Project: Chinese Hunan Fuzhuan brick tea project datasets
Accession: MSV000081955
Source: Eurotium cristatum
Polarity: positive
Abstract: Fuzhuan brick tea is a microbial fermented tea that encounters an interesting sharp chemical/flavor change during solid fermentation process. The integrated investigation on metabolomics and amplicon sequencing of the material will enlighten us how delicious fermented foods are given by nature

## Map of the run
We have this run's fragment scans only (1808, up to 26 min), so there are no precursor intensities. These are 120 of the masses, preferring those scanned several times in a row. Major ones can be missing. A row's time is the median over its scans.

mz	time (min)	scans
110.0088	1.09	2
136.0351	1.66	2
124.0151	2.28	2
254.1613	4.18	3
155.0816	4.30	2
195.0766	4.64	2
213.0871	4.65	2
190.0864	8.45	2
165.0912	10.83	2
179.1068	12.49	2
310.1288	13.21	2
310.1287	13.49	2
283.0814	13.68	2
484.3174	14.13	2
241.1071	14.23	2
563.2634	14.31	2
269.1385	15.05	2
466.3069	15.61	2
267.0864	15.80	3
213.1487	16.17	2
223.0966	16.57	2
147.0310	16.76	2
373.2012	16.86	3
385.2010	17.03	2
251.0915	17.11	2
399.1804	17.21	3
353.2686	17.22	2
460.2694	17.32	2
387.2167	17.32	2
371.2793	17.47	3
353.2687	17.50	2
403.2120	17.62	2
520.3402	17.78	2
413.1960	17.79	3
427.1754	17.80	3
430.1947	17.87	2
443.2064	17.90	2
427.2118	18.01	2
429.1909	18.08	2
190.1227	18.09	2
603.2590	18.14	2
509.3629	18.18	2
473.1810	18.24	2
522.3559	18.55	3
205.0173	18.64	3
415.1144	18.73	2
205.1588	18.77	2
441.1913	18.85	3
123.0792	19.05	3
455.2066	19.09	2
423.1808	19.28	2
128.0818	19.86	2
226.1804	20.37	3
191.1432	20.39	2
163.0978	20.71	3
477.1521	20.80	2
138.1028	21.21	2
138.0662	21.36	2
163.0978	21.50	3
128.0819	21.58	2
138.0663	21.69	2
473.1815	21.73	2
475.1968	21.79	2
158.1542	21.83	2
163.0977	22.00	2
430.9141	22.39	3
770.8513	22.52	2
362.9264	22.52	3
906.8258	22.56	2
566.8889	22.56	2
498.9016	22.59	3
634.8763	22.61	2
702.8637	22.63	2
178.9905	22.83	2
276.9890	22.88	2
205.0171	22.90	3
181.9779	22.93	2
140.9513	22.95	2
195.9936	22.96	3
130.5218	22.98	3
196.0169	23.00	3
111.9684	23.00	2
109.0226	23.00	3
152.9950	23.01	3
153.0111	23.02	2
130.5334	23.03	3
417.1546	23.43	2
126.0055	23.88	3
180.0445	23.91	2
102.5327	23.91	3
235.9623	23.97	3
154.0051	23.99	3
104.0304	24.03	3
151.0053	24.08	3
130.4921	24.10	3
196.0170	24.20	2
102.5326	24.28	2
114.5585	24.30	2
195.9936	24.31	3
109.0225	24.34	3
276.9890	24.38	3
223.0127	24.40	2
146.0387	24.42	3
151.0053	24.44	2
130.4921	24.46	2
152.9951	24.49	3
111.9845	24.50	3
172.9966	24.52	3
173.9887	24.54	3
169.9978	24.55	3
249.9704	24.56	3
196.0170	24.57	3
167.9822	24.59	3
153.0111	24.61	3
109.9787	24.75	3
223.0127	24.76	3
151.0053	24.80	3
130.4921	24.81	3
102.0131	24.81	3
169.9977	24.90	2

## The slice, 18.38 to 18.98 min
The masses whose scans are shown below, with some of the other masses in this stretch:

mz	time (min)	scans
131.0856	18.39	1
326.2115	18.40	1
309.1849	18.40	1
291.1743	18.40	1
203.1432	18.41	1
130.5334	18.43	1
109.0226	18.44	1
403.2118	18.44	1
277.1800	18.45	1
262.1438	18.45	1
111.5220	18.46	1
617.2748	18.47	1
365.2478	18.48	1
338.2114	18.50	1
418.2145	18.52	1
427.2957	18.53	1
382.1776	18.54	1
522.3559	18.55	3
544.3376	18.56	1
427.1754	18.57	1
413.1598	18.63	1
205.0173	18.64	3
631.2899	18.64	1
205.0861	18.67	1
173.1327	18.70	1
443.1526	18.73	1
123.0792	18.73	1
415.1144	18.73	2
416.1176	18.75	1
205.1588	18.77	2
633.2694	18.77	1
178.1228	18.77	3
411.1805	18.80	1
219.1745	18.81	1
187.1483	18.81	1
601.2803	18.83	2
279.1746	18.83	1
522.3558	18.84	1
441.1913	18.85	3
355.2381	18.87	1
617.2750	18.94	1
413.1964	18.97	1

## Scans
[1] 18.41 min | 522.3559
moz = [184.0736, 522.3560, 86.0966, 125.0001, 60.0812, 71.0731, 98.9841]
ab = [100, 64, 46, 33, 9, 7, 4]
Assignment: Ion formula C26H53NO7P+; adduct and structure open. Estimated probability 1.00. Likely class: Glycerophospholipids.
Peak formulas, by exact mass: 60.0812 C3H10N+ | 86.0966 C5H12N+ | 98.9841 H4O4P+ | 125.0001 C2H6O4P+ | 184.0736 C5H15NO4P+ | 522.3560 C26H53NO7P+ (precursor)

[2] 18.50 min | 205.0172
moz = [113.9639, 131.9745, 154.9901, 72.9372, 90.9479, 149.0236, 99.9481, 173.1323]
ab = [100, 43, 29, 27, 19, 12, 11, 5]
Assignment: Likely inorganic or metal-containing ion. Estimated probability 0.80.

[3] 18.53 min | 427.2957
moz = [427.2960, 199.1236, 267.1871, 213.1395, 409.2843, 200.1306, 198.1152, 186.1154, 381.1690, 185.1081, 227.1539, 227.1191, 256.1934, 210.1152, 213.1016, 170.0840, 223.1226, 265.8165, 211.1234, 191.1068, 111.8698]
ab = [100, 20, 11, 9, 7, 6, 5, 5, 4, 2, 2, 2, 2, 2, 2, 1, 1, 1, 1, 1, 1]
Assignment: Ion formula C26H39N2O3+; adduct and structure open. Estimated probability 0.95.
Peak formulas, by exact mass: 185.1081 C12H13N2+ | 186.1154 C12H14N2+• | 191.1068 C12H15O2+ | 198.1152 C13H14N2+• | 199.1236 C13H15N2+ | 200.1306 C13H16N2+• | 211.1234 C14H15N2+ | 213.1395 C14H17N2+ | 223.1226 C15H15N2+ | 227.1191 C14H15N2O+ | 227.1539 C15H19N2+ | 267.1871 C18H23N2+ loss of C8H16O3 | 427.2960 C26H39N2O3+ (precursor)

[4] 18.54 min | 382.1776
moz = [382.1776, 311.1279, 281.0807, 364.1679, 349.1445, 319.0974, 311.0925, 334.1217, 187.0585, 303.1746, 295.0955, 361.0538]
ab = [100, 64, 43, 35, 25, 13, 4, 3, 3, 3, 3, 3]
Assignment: Precursor loses H2O to 364.1679. Ranked ion formulas (unconfirmed): C16H29N3NaO4S+, score 0.15. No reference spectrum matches.

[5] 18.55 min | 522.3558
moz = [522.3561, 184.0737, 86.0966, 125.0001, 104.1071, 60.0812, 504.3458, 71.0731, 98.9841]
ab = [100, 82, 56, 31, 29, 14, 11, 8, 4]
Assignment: Level 3: LPC 18:1 | C26H52NO7P | [M+H]+.
Peak formulas, by exact mass: 60.0812 C3H10N+ | 86.0966 C5H12N+ | 98.9841 H4O4P+ | 104.1071 C5H14NO+ | 125.0001 C2H6O4P+ | 184.0737 C5H15NO4P+ | 504.3458 C26H51NO6P+ loss of H2O | 522.3561 C26H53NO7P+ (precursor)

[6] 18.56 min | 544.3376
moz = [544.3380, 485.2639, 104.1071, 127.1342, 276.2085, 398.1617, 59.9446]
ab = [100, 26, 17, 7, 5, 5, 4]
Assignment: Elutes with scan 5, and the two masses fit one molecule, C26H52NO7P, as [M+H]+ there and [M+Na]+ here. Likely the lipid LPC 18:1 (C26H52NO7P, [M+Na]+). Estimated probability 0.82.
Peak formulas, by exact mass: 104.1071 C5H14NO+ | 485.2639 C23H43NaO7P+ loss of C3H9N | 544.3380 C26H52NNaO7P+ (precursor)

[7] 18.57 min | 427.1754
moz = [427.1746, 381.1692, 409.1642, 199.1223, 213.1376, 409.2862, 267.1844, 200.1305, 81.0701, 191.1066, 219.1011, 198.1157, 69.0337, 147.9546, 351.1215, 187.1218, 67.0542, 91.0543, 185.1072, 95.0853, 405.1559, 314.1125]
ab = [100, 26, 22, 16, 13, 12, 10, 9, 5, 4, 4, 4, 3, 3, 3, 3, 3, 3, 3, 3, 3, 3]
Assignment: Ion C24H27O7+, likely [M+H]+ of C24H26O7; structure open.

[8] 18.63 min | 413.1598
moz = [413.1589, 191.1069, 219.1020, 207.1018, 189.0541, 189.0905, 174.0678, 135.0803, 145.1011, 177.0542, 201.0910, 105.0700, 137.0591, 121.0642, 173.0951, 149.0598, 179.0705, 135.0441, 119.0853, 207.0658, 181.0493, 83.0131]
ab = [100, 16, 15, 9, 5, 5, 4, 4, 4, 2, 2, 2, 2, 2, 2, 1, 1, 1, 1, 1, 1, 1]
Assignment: Ion C23H25O7+, likely [M+H]+ of C23H24O7; structure open. Estimated probability 0.80.
Peak formulas, by exact mass: 83.0131 C4H3O2+ | 105.0700 C8H9+ | 119.0853 C9H11+ | 121.0642 C8H9O+ | 135.0441 C8H7O2+ | 135.0803 C9H11O+ | 137.0591 C8H9O2+ | 145.1011 C11H13+ | 149.0598 C9H9O2+ | 174.0678 C11H10O2+• | 177.0542 C10H9O3+ | 179.0705 C10H11O3+ | 181.0493 C9H9O4+ | 189.0541 C11H9O3+ | 189.0905 C12H13O2+ | 191.1069 C12H15O2+ | 201.0910 C13H13O2+ | 207.0658 C11H11O4+ | 207.1018 C12H15O3+ | 219.1020 C13H15O3+ loss of C10H10O4 | 413.1589 C23H25O7+ (precursor)

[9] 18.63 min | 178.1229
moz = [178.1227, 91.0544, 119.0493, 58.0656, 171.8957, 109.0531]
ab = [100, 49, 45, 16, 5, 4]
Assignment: Ion C11H16NO+, likely [M+H]+ of C11H15NO; structure open. Estimated probability 0.93.
Peak formulas, by exact mass: 58.0656 C3H8N+ loss of C8H8O | 91.0544 C7H7+ loss of C4H9NO | 119.0493 C8H7O+ loss of C3H9N | 178.1227 C11H16NO+ (precursor)
Structure candidates for C11H16NO [M]+, most likely first: trimethyl(phenacyl)azanium, C[N+](C)(C)CC(=O)c1ccccc1: 12% | something else: 88%

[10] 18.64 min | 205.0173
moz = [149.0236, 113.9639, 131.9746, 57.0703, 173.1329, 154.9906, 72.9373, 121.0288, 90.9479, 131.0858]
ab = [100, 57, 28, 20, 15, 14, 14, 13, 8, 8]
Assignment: Probably not a sample metabolite as such: iron adduct ion, FeC7H9N4+. Estimated probability 0.57.

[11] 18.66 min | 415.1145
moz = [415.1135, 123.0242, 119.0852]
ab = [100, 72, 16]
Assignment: Ion C26H17F2O3+, likely [M+H]+ of C26H16F2O3; structure open. Estimated probability 0.76. Likely class: Benzene and substituted derivatives. A better scan would help confirm this.
Peak formulas, by exact mass: 123.0242 C7H4FO+ | 415.1135 C26H17F2O3+ (precursor)
Structure candidates for C26H16F2O3 [M+H]+, most likely first: O=C(c1ccc(F)cc1)c1ccc(Oc2ccc(C(=O)c3ccc(F)cc3)cc2)cc1: 35% | O=C(c1ccc(Oc2ccc(C(=O)c3cccc(F)c3)cc2)cc1)c1cccc(F)c1: 4% | something else: 61%

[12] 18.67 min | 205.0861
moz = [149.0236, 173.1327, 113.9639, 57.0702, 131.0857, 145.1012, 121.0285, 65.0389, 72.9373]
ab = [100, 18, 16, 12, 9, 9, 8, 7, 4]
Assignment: Ion formula C12H13O3+; adduct and structure open. Estimated probability 0.99. Likely class: Benzene and substituted derivatives.
Peak formulas, by exact mass: 57.0702 C4H9+ loss of C8H4O3 | 65.0389 C5H5+ loss of C7H8O3 | 121.0285 C7H5O2+ loss of C5H8O | 131.0857 C10H11+ loss of C2H2O3 | 149.0236 C8H5O3+ loss of C4H8

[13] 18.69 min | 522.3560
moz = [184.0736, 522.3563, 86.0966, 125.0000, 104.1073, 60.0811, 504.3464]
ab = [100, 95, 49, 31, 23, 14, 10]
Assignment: Fragments are those of a lysophosphatidylcholine. Mass fits LPC 18:1, C26H52NO7P, as [M+H]+.
Peak formulas, by exact mass: 60.0811 C3H10N+ | 86.0966 C5H12N+ | 104.1073 C5H14NO+ | 125.0000 C2H6O4P+ | 184.0736 C5H15NO4P+ | 504.3464 C26H51NO6P+ loss of H2O | 522.3563 C26H53NO7P+ (precursor)

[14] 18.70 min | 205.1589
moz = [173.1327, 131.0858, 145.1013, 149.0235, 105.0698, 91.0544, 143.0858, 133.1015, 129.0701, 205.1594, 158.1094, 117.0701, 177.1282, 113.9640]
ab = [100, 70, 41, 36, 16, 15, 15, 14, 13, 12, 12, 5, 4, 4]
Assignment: Ion formula C14H21O+; adduct and structure open. Estimated probability 1.00.
Peak formulas, by exact mass: 91.0544 C7H7+ loss of C7H14O | 105.0698 C8H9+ loss of C6H12O | 117.0701 C9H9+ loss of C5H12O | 131.0858 C10H11+ loss of C4H10O | 133.1015 C10H13+ loss of C4H8O | 143.0858 C11H11+ | 145.1013 C11H13+ loss of C3H8O | 158.1094 C12H14+• | 173.1327 C13H17+ loss of CH4O | 177.1282 C12H17O+ loss of C2H4 | 205.1594 C14H21O+ (precursor)

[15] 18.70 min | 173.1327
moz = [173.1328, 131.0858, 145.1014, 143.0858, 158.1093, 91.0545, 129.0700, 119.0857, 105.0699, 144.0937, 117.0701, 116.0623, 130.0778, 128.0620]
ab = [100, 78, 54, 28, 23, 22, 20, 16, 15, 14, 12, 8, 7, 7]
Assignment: Ion formula C13H17+; adduct and structure open. Estimated probability 1.00.
Peak formulas, by exact mass: 91.0545 C7H7+ loss of C6H10 | 105.0699 C8H9+ loss of C5H8 | 116.0623 C9H8+• | 117.0701 C9H9+ loss of C4H8 | 119.0857 C9H11+ loss of C4H6 | 129.0700 C10H9+ loss of C3H8 | 131.0858 C10H11+ loss of C3H6 | 143.0858 C11H11+ loss of C2H6 | 144.0937 C11H12+• | 145.1014 C11H13+ loss of C2H4 | 158.1093 C12H14+• | 173.1328 C13H17+ (precursor)

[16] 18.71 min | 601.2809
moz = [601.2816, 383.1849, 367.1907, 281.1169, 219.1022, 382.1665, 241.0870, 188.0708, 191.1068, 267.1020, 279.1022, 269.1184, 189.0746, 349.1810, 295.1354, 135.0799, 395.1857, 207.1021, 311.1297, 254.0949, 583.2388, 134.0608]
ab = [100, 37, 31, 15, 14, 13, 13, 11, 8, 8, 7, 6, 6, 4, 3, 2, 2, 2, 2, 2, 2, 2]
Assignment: Tentative composition C36H41O8+. Estimated probability 0.51.
Peak formulas, by exact mass: 135.0799 C9H11O+ | 191.1068 C12H15O2+ | 207.1021 C12H15O3+ | 219.1022 C13H15O3+ | 241.0870 C15H13O3+ | 267.1020 C17H15O3+ | 269.1184 C17H17O3+ | 279.1022 C18H15O3+ | 281.1169 C18H17O3+ | 349.1810 C23H25O3+ | 367.1907 C23H27O4+ | 395.1857 C24H27O5+ | 601.2816 C36H41O8+ (precursor)

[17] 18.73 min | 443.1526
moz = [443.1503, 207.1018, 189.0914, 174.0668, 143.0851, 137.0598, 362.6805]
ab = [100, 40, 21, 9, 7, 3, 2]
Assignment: No confident formula. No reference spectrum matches.

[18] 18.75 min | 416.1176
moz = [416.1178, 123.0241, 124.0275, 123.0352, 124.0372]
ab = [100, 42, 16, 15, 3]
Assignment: Ion C26H17F2O3+, likely [M+H]+ of C26H16F2O3; structure open. Estimated probability 0.76. Likely class: Benzene and substituted derivatives. What was isolated is the M+1 isotope of that ion.

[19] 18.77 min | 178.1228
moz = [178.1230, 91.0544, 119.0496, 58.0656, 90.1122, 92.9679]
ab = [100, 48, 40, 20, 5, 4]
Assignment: Ion C11H16NO+, likely [M+H]+ of C11H15NO; structure open. Estimated probability 0.94.
Peak formulas, by exact mass: 58.0656 C3H8N+ loss of C8H8O | 91.0544 C7H7+ loss of C4H9NO | 119.0496 C8H7O+ loss of C3H9N | 178.1230 C11H16NO+ (precursor)

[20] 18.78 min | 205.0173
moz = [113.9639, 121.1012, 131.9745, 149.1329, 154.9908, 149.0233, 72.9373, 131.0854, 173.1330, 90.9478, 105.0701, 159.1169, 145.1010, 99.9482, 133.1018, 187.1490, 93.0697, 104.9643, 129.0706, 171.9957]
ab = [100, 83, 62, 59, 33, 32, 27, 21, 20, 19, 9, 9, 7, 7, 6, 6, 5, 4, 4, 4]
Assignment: No confident formula. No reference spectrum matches.

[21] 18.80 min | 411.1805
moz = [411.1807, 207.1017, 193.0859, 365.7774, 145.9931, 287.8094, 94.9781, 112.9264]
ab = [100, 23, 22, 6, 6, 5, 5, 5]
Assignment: Tentative composition C24H27O6+. Estimated probability 0.80.
Peak formulas, by exact mass: 193.0859 C11H13O3+ | 207.1017 C12H15O3+ | 411.1807 C24H27O6+ (precursor)

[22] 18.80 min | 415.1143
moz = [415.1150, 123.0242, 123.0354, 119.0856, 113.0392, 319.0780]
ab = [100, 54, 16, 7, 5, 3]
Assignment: Ion C26H17F2O3+, likely [M+H]+ of C26H16F2O3; structure open. Estimated probability 0.82. Likely class: Benzene and substituted derivatives.
Peak formulas, by exact mass: 123.0242 C7H4FO+ | 319.0780 C20H12FO3+ loss of C6H5F | 415.1150 C26H17F2O3+ (precursor)
Structure candidates for C26H16F2O3 [M+H]+, most likely first: O=C(c1ccc(F)cc1)c1ccc(Oc2ccc(C(=O)c3ccc(F)cc3)cc2)cc1: 49% | O=C(c1ccc(Oc2ccc(C(=O)c3cccc(F)c3)cc2)cc1)c1cccc(F)c1: 5% | something else: 46%

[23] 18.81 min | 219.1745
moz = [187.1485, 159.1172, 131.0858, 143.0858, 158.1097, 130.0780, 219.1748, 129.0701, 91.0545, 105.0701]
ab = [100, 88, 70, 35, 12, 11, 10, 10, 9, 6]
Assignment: Ion formula C15H23O+; adduct and structure open. Estimated probability 1.00.
Peak formulas, by exact mass: 91.0545 C7H7+ loss of C8H16O | 105.0701 C8H9+ loss of C7H14O | 130.0780 C10H10+• | 131.0858 C10H11+ loss of C5H12O | 158.1097 C12H14+• | 159.1172 C12H15+ loss of C3H8O | 187.1485 C14H19+ loss of CH4O | 219.1748 C15H23O+ (precursor)

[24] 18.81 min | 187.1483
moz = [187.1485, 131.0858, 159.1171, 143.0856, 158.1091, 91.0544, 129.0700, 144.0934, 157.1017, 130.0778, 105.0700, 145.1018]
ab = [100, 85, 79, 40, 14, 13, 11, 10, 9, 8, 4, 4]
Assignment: Ion formula C14H19+; adduct and structure open. Estimated probability 0.99.
Peak formulas, by exact mass: 91.0544 C7H7+ loss of C7H12 | 105.0700 C8H9+ loss of C6H10 | 129.0700 C10H9+ loss of C4H10 | 131.0858 C10H11+ loss of C4H8 | 143.0856 C11H11+ loss of C3H8 | 144.0934 C11H12+• | 145.1018 C11H13+ loss of C3H6 | 157.1017 C12H13+ loss of C2H6 | 158.1091 C12H14+• | 159.1171 C12H15+ loss of C2H4 | 187.1485 C14H19+ (precursor)

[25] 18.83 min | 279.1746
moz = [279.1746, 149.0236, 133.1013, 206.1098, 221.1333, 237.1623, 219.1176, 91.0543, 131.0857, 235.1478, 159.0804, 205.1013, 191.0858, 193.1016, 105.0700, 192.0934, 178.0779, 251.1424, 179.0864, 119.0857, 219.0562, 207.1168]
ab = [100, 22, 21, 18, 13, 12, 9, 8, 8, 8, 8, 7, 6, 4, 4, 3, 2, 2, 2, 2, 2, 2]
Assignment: Fragments with one fitting formula: 159.0804 C11H11O+, 133.1013 C10H13+, 131.0857 C10H11+, 119.0857 C9H11+, 105.0700 C8H9+, 91.0543 C7H7+. No confident formula. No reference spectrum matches.

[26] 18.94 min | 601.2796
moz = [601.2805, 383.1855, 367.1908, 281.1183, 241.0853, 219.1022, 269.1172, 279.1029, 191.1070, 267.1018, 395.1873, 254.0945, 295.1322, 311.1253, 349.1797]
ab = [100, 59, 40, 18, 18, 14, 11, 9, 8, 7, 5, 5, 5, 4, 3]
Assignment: Tentative composition C36H41O8+. Estimated probability 0.51.
Peak formulas, by exact mass: 191.1070 C12H15O2+ | 219.1022 C13H15O3+ | 267.1018 C17H15O3+ | 269.1172 C17H17O3+ | 279.1029 C18H15O3+ | 281.1183 C18H17O3+ | 349.1797 C23H25O3+ | 367.1908 C23H27O4+ | 383.1855 C23H27O5+ | 601.2805 C36H41O8+ (precursor)

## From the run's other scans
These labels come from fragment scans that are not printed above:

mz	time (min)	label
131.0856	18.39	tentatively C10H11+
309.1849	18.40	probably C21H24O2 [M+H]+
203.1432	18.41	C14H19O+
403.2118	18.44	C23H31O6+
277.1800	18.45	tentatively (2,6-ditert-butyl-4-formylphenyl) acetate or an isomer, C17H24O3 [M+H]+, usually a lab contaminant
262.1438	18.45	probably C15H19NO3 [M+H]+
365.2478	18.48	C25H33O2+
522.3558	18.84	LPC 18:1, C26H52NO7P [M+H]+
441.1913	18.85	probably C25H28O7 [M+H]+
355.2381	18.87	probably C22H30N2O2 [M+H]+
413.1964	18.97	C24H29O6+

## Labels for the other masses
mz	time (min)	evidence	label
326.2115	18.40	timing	probably [M+NH4]+ of the molecule that gives 309.1849 (C21H24O2)
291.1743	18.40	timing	probably [M+H-H2O]+ of the molecule that gives 309.1849 (C21H24O2)
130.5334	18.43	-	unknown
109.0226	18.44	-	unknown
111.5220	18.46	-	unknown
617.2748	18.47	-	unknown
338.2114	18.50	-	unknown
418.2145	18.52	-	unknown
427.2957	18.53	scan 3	C26H39N2O3+
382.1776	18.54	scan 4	unknown
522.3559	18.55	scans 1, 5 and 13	LPC 18:1, C26H52NO7P [M+H]+
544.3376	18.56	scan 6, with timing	probably [M+Na]+ of the molecule that gives 522.3559 (LPC 18:1)
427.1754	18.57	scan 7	probably C24H26O7 [M+H]+
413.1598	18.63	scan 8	probably C23H24O7 [M+H]+
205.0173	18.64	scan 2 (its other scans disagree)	probably an inorganic or metal-containing ion
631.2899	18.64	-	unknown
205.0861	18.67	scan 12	C12H13O3+
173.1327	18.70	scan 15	C13H17+
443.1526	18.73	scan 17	unknown
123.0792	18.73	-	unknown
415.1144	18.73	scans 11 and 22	probably C26H16F2O3 [M+H]+
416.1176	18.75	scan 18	perhaps an isotope peak of C26H17F2O3+
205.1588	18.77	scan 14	C14H21O+
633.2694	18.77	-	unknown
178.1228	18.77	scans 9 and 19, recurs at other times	probably C11H15NO [M+H]+ (perhaps background, or a peak's tail)
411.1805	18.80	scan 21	tentatively C24H27O6+
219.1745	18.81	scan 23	C15H23O+
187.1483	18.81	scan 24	C14H19+
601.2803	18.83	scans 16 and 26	tentatively C36H41O8+
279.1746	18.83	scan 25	unknown
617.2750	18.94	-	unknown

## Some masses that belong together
- At 18.40 min, 3 masses probably come from one molecule, C21H24O2: 309.1849 [M+H]+, 326.2115 [M+NH4]+ and 291.1743 [M+H-H2O]+.
- At 18.55 min, 2 masses probably come from one molecule, LPC 18:1 (C26H52NO7P): 522.3559 [M+H]+ and 544.3376 [M+Na]+.